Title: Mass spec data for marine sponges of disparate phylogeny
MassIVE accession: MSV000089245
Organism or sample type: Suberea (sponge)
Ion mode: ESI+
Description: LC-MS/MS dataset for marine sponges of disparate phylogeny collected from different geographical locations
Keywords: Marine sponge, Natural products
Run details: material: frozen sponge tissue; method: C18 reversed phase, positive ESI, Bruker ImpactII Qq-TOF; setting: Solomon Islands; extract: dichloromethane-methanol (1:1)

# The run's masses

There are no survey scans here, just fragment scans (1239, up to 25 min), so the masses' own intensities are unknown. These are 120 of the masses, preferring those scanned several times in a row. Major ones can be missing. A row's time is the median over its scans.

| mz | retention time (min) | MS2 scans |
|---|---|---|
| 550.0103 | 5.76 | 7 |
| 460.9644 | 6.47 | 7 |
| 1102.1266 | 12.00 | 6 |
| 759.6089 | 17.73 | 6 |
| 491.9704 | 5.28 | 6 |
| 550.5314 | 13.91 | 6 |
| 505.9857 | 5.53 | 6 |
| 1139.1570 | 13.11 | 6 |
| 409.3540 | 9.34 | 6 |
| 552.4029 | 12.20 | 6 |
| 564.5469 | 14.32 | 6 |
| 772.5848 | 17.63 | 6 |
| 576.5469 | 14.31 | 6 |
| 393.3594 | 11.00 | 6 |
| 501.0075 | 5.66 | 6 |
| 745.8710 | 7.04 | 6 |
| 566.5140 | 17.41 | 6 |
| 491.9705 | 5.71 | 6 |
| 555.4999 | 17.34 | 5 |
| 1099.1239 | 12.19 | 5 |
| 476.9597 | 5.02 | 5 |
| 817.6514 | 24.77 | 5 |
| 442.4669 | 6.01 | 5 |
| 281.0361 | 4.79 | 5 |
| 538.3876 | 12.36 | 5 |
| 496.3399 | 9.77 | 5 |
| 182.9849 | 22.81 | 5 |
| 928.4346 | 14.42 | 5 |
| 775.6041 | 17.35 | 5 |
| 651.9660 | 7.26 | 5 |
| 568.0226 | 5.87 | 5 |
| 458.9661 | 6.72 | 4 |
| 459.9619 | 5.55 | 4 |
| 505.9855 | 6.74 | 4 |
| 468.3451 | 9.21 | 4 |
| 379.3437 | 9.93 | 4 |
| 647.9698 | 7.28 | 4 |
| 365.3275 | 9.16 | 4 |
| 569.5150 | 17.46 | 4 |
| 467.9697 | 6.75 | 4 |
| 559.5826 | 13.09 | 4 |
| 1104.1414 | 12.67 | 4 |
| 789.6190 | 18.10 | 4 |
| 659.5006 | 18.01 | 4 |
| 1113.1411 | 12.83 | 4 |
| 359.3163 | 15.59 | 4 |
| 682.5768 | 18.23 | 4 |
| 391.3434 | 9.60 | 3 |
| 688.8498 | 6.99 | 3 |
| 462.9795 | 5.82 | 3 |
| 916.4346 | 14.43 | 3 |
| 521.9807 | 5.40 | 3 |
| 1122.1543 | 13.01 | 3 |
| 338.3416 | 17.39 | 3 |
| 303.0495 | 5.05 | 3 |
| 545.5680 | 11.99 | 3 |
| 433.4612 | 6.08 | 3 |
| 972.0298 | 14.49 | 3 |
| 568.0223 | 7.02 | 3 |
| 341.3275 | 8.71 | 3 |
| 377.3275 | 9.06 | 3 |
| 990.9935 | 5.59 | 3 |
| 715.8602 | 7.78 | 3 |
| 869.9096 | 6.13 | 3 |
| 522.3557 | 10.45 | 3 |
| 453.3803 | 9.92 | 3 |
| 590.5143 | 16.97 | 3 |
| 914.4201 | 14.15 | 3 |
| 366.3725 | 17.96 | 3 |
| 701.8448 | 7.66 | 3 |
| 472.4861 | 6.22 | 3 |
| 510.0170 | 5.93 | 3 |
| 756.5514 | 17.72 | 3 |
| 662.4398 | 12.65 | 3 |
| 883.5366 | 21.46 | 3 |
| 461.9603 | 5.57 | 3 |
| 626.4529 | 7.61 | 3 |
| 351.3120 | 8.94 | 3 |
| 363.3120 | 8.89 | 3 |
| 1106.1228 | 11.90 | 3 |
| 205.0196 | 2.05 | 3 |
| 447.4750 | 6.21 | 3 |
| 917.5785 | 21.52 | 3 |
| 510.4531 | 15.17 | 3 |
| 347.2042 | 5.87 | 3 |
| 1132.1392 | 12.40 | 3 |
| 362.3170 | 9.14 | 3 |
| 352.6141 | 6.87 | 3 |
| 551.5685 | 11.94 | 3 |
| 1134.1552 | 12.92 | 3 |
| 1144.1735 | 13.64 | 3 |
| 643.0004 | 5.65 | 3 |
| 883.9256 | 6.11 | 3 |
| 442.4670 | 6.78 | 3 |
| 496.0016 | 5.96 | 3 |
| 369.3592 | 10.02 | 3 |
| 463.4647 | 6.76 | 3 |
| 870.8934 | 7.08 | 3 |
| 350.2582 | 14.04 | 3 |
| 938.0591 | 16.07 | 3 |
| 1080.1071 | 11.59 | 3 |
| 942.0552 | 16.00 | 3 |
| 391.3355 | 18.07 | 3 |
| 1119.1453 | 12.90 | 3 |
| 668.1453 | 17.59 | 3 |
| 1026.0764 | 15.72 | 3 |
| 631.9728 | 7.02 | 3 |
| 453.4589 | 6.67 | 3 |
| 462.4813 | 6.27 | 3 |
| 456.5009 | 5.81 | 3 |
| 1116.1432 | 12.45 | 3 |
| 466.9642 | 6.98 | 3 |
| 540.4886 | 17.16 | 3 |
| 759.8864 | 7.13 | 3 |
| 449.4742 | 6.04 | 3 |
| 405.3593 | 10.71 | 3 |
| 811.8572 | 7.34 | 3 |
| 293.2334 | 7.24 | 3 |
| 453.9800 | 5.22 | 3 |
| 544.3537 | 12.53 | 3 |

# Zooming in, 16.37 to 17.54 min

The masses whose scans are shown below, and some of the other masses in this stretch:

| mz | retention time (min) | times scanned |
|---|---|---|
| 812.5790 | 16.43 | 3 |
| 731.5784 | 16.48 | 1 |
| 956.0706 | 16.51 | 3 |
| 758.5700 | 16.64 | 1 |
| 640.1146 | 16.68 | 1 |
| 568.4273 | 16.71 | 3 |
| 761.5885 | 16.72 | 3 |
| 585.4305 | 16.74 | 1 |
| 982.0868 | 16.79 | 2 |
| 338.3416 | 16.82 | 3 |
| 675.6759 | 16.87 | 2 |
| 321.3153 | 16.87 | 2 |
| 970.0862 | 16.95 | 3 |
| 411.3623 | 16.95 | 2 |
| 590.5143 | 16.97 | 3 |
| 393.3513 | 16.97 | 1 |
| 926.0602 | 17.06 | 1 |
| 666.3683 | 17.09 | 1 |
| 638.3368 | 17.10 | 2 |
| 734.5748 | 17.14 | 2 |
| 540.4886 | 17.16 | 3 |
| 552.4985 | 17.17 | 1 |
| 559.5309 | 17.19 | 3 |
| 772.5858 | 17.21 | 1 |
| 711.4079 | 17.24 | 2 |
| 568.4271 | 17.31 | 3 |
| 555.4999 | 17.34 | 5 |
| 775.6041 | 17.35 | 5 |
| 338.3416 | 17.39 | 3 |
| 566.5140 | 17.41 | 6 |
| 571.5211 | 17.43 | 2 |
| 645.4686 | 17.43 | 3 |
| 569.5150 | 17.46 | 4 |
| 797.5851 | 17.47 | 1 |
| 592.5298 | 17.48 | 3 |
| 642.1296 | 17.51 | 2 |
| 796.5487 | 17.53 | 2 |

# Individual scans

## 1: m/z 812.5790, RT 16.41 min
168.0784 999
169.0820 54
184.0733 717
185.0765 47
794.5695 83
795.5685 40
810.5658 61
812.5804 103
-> Best ion formula, uncertain: C45H83NO9P+.
Peak formulas, by exact mass: 168.0784 = C5H15NO3P+; 184.0733 = C5H15NO4P+; 794.5695 = C45H81NO8P+ (loss of H2O); 812.5804 = C45H83NO9P+ (precursor)

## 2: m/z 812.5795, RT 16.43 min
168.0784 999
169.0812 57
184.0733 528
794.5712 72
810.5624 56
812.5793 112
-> Best ion formula, uncertain: C45H83NO9P+.
Peak formulas, by exact mass: 168.0784 = C5H15NO3P+; 184.0733 = C5H15NO4P+; 794.5712 = C45H81NO8P+ (loss of H2O); 812.5793 = C45H83NO9P+ (precursor)

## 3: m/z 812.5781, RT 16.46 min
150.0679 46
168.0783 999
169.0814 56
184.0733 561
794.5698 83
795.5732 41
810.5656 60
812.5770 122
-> Best ion formula, uncertain: C45H83NO9P+.
Peak formulas, by exact mass: 168.0783 = C5H15NO3P+; 184.0733 = C5H15NO4P+; 794.5698 = C45H81NO8P+ (loss of H2O); 812.5770 = C45H83NO9P+ (precursor)

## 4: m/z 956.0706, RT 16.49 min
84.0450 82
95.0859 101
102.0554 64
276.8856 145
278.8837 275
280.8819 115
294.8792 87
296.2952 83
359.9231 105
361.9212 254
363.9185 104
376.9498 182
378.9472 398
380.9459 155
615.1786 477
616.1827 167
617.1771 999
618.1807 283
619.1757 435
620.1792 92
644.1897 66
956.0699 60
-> Fragments with one fitting formula: 102.0554 C4H8NO2+, 95.0859 C7H11+, 84.0450 C4H6NO+.

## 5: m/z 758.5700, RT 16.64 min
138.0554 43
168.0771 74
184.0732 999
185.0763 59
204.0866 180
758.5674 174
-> phosphatidylcholine; PC 34:2; C42H80NO8P; [M+H]+.
Peak formulas, by exact mass: 138.0554 = C7H8NO2+; 184.0732 = C5H15NO4P+; 204.0866 = C8H14NO5+; 758.5674 = C42H81NO8P+ (precursor)

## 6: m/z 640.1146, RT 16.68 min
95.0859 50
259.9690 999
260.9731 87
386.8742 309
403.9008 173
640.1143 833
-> Reads as inorganic or metal-containing ion. Estimated probability 0.65.

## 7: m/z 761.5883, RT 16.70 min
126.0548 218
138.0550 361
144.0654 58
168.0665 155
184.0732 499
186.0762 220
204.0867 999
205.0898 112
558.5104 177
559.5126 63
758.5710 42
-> Precursor loses C8H13NO5 to 558.5104. Fragments with one fitting formula: 168.0665 C8H10NO3+, 144.0654 C6H10NO3+.

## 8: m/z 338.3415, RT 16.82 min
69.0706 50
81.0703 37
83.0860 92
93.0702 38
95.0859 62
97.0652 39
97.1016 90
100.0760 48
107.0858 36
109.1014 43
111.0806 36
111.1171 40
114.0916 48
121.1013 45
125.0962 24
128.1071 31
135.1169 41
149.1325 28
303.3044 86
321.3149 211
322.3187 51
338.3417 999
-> The ion is C22H44NO+. Estimated probability 1.00. Class: Fatty Acyls.
Peak formulas, by exact mass: 69.0706 = C5H9+; 81.0703 = C6H9+; 83.0860 = C6H11+; 93.0702 = C7H9+; 95.0859 = C7H11+; 97.0652 = C6H9O+; 97.1016 = C7H13+; 100.0760 = C5H10NO+; 107.0858 = C8H11+; 109.1014 = C8H13+; 111.0806 = C7H11O+; 111.1171 = C8H15+; 114.0916 = C6H12NO+; 121.1013 = C9H13+; 125.0962 = C8H13O+; 128.1071 = C7H14NO+; 135.1169 = C10H15+; 149.1325 = C11H17+; 303.3044 = C22H39+ (loss of H2O + NH3); 321.3149 = C22H41O+ (loss of NH3); 338.3417 = C22H44NO+ (precursor)

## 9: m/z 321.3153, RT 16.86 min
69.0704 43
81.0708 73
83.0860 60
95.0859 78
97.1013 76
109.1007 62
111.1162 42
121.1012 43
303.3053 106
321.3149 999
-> The ion is C22H41O+. Estimated probability 0.99.
Peak formulas, by exact mass: 69.0704 = C5H9+; 81.0708 = C6H9+; 83.0860 = C6H11+; 95.0859 = C7H11+; 97.1013 = C7H13+; 109.1007 = C8H13+; 111.1162 = C8H15+; 121.1012 = C9H13+; 303.3053 = C22H39+ (loss of H2O); 321.3149 = C22H41O+ (precursor)

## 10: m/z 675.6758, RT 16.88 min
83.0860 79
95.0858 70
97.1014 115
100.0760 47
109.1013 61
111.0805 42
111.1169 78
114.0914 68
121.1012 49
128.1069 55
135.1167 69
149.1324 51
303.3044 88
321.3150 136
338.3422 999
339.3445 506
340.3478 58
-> The ion is C44H87N2O2+. Estimated probability 0.99. Class: Fatty Acyls.
Peak formulas, by exact mass: 83.0860 = C6H11+; 95.0858 = C7H11+; 97.1014 = C7H13+; 100.0760 = C5H10NO+; 109.1013 = C8H13+; 111.0805 = C7H11O+; 111.1169 = C8H15+; 114.0914 = C6H12NO+; 121.1012 = C9H13+; 128.1069 = C7H14NO+; 135.1167 = C10H15+; 149.1324 = C11H17+; 303.3044 = C22H39+; 321.3150 = C22H41O+; 338.3422 = C22H44NO+

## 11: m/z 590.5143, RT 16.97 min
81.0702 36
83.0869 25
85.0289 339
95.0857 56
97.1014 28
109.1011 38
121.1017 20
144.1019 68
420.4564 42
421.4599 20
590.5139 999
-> Precursor ion composition C37H68NO4+; no structure assigned.
Peak formulas, by exact mass: 81.0702 = C6H9+; 85.0289 = C4H5O2+; 95.0857 = C7H11+; 97.1014 = C7H13+; 109.1011 = C8H13+; 121.1017 = C9H13+; 420.4564 = C29H58N+; 590.5139 = C37H68NO4+ (precursor)

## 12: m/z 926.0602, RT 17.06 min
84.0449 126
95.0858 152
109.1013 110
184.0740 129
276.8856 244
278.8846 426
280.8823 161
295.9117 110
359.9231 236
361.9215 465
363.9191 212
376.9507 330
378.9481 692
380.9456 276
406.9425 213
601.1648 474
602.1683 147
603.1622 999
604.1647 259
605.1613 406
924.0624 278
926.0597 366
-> Fragments with one fitting formula: 109.1013 C8H13+, 95.0858 C7H11+, 84.0449 C4H6NO+.

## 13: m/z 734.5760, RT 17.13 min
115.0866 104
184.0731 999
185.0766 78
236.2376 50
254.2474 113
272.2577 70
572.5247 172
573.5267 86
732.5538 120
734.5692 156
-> Precursor loses C6H10O5 to 572.5247. Fragments with one fitting formula: 115.0866 C5H11N2O+.

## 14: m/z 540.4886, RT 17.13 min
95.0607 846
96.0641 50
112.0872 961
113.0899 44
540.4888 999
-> The ion is C35H62N3O+. Estimated probability 0.99. Class: Fatty Acyls.
Peak formulas, by exact mass: 95.0607 = C5H7N2+; 112.0872 = C5H10N3+; 540.4888 = C35H62N3O+ (precursor)

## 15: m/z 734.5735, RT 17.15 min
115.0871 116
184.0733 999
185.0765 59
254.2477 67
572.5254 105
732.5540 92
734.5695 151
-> Fragments are those of a phosphatidylcholine. Mass fits PC 32:0, C40H80NO8P, as [M+H]+.
Peak formulas, by exact mass: 184.0733 = C5H15NO4P+; 254.2477 = C16H32NO+; 572.5254 = C34H70NO5+; 734.5695 = C40H81NO8P+ (precursor)

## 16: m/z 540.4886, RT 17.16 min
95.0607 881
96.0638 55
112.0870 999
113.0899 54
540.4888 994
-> The ion is C35H62N3O+. Estimated probability 0.99. Class: Fatty Acyls.
Peak formulas, by exact mass: 95.0607 = C5H7N2+; 112.0870 = C5H10N3+; 540.4888 = C35H62N3O+ (precursor)

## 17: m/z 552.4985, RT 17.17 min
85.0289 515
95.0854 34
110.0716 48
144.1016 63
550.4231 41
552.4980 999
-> Ranked ion formulas (unconfirmed): C34H66NO4+ 0.53. Under C34H66NO4+: assigned ions: 144.1016 C7H14NO2+, 95.0854 C7H11+, 85.0289 C4H5O2+.

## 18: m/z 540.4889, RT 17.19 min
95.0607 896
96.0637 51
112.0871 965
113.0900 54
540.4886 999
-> The ion is C35H62N3O+. Estimated probability 0.99. Class: Fatty Acyls.
Peak formulas, by exact mass: 95.0607 = C5H7N2+; 112.0871 = C5H10N3+; 540.4886 = C35H62N3O+ (precursor)

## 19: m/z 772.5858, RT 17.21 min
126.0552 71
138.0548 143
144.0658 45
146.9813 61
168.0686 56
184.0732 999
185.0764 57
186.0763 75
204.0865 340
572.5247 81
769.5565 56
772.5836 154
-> Likely formula C43H82NO8P ([M+H]+, ion C43H83NO8P+). Estimated probability 0.94. Class: Glycerophospholipids.
Peak formulas, by exact mass: 126.0552 = C6H8NO2+; 138.0548 = C7H8NO2+; 144.0658 = C6H10NO3+; 184.0732 = C5H15NO4P+; 204.0865 = C8H14NO5+; 572.5247 = C34H70NO5+; 772.5836 = C43H83NO8P+ (precursor)

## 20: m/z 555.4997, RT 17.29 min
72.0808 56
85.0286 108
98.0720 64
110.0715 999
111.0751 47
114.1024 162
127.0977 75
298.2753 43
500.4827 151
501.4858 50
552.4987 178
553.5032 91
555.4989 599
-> Fragments with one fitting formula: 127.0977 C5H11N4+, 114.1024 C5H12N3+, 110.0715 C5H8N3+, 85.0286 C4H5O2+, 72.0808 C4H10N+.

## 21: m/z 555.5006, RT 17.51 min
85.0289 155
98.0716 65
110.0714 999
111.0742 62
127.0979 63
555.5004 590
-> Fragments with one fitting formula: 127.0979 C5H11N4+, 110.0714 C5H8N3+, 98.0716 C4H8N3+, 85.0289 C4H5O2+.

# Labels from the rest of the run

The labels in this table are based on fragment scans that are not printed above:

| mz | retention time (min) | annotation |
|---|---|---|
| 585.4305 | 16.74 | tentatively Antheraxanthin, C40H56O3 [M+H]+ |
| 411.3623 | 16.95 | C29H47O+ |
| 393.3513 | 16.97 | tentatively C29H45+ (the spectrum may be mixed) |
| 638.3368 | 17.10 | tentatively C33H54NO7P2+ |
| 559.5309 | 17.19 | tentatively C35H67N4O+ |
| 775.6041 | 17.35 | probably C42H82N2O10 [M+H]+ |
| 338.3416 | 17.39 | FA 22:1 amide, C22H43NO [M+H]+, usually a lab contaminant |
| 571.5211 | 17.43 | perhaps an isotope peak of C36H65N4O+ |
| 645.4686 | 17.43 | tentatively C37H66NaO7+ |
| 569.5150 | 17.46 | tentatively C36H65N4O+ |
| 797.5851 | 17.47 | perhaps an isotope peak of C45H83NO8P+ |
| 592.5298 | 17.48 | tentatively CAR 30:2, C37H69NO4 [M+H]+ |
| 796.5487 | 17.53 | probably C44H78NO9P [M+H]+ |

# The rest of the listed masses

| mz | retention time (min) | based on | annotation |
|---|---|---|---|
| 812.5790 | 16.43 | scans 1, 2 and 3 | tentatively C45H83NO9P+ |
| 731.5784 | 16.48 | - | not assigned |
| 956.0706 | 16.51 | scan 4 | not assigned |
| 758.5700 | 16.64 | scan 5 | PC 34:2, C42H80NO8P [M+H]+ |
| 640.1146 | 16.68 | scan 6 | probably an inorganic or metal-containing ion |
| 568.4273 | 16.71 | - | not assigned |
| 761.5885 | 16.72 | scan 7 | not assigned |
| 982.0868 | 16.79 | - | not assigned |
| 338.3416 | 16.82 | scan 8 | C22H44NO+ |
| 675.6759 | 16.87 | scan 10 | C44H87N2O2+ |
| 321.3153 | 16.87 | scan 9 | C22H41O+ |
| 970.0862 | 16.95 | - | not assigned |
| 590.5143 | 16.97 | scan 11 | C37H68NO4+ |
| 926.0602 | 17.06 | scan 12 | not assigned |
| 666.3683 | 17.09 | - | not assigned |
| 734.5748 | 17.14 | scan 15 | PC 32:0, C40H80NO8P [M+H]+ |
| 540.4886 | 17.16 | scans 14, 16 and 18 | C35H62N3O+ |
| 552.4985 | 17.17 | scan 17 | not assigned |
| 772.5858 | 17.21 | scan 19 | probably C43H82NO8P [M+H]+ |
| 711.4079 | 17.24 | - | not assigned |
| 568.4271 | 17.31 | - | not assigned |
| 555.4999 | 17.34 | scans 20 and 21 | not assigned |
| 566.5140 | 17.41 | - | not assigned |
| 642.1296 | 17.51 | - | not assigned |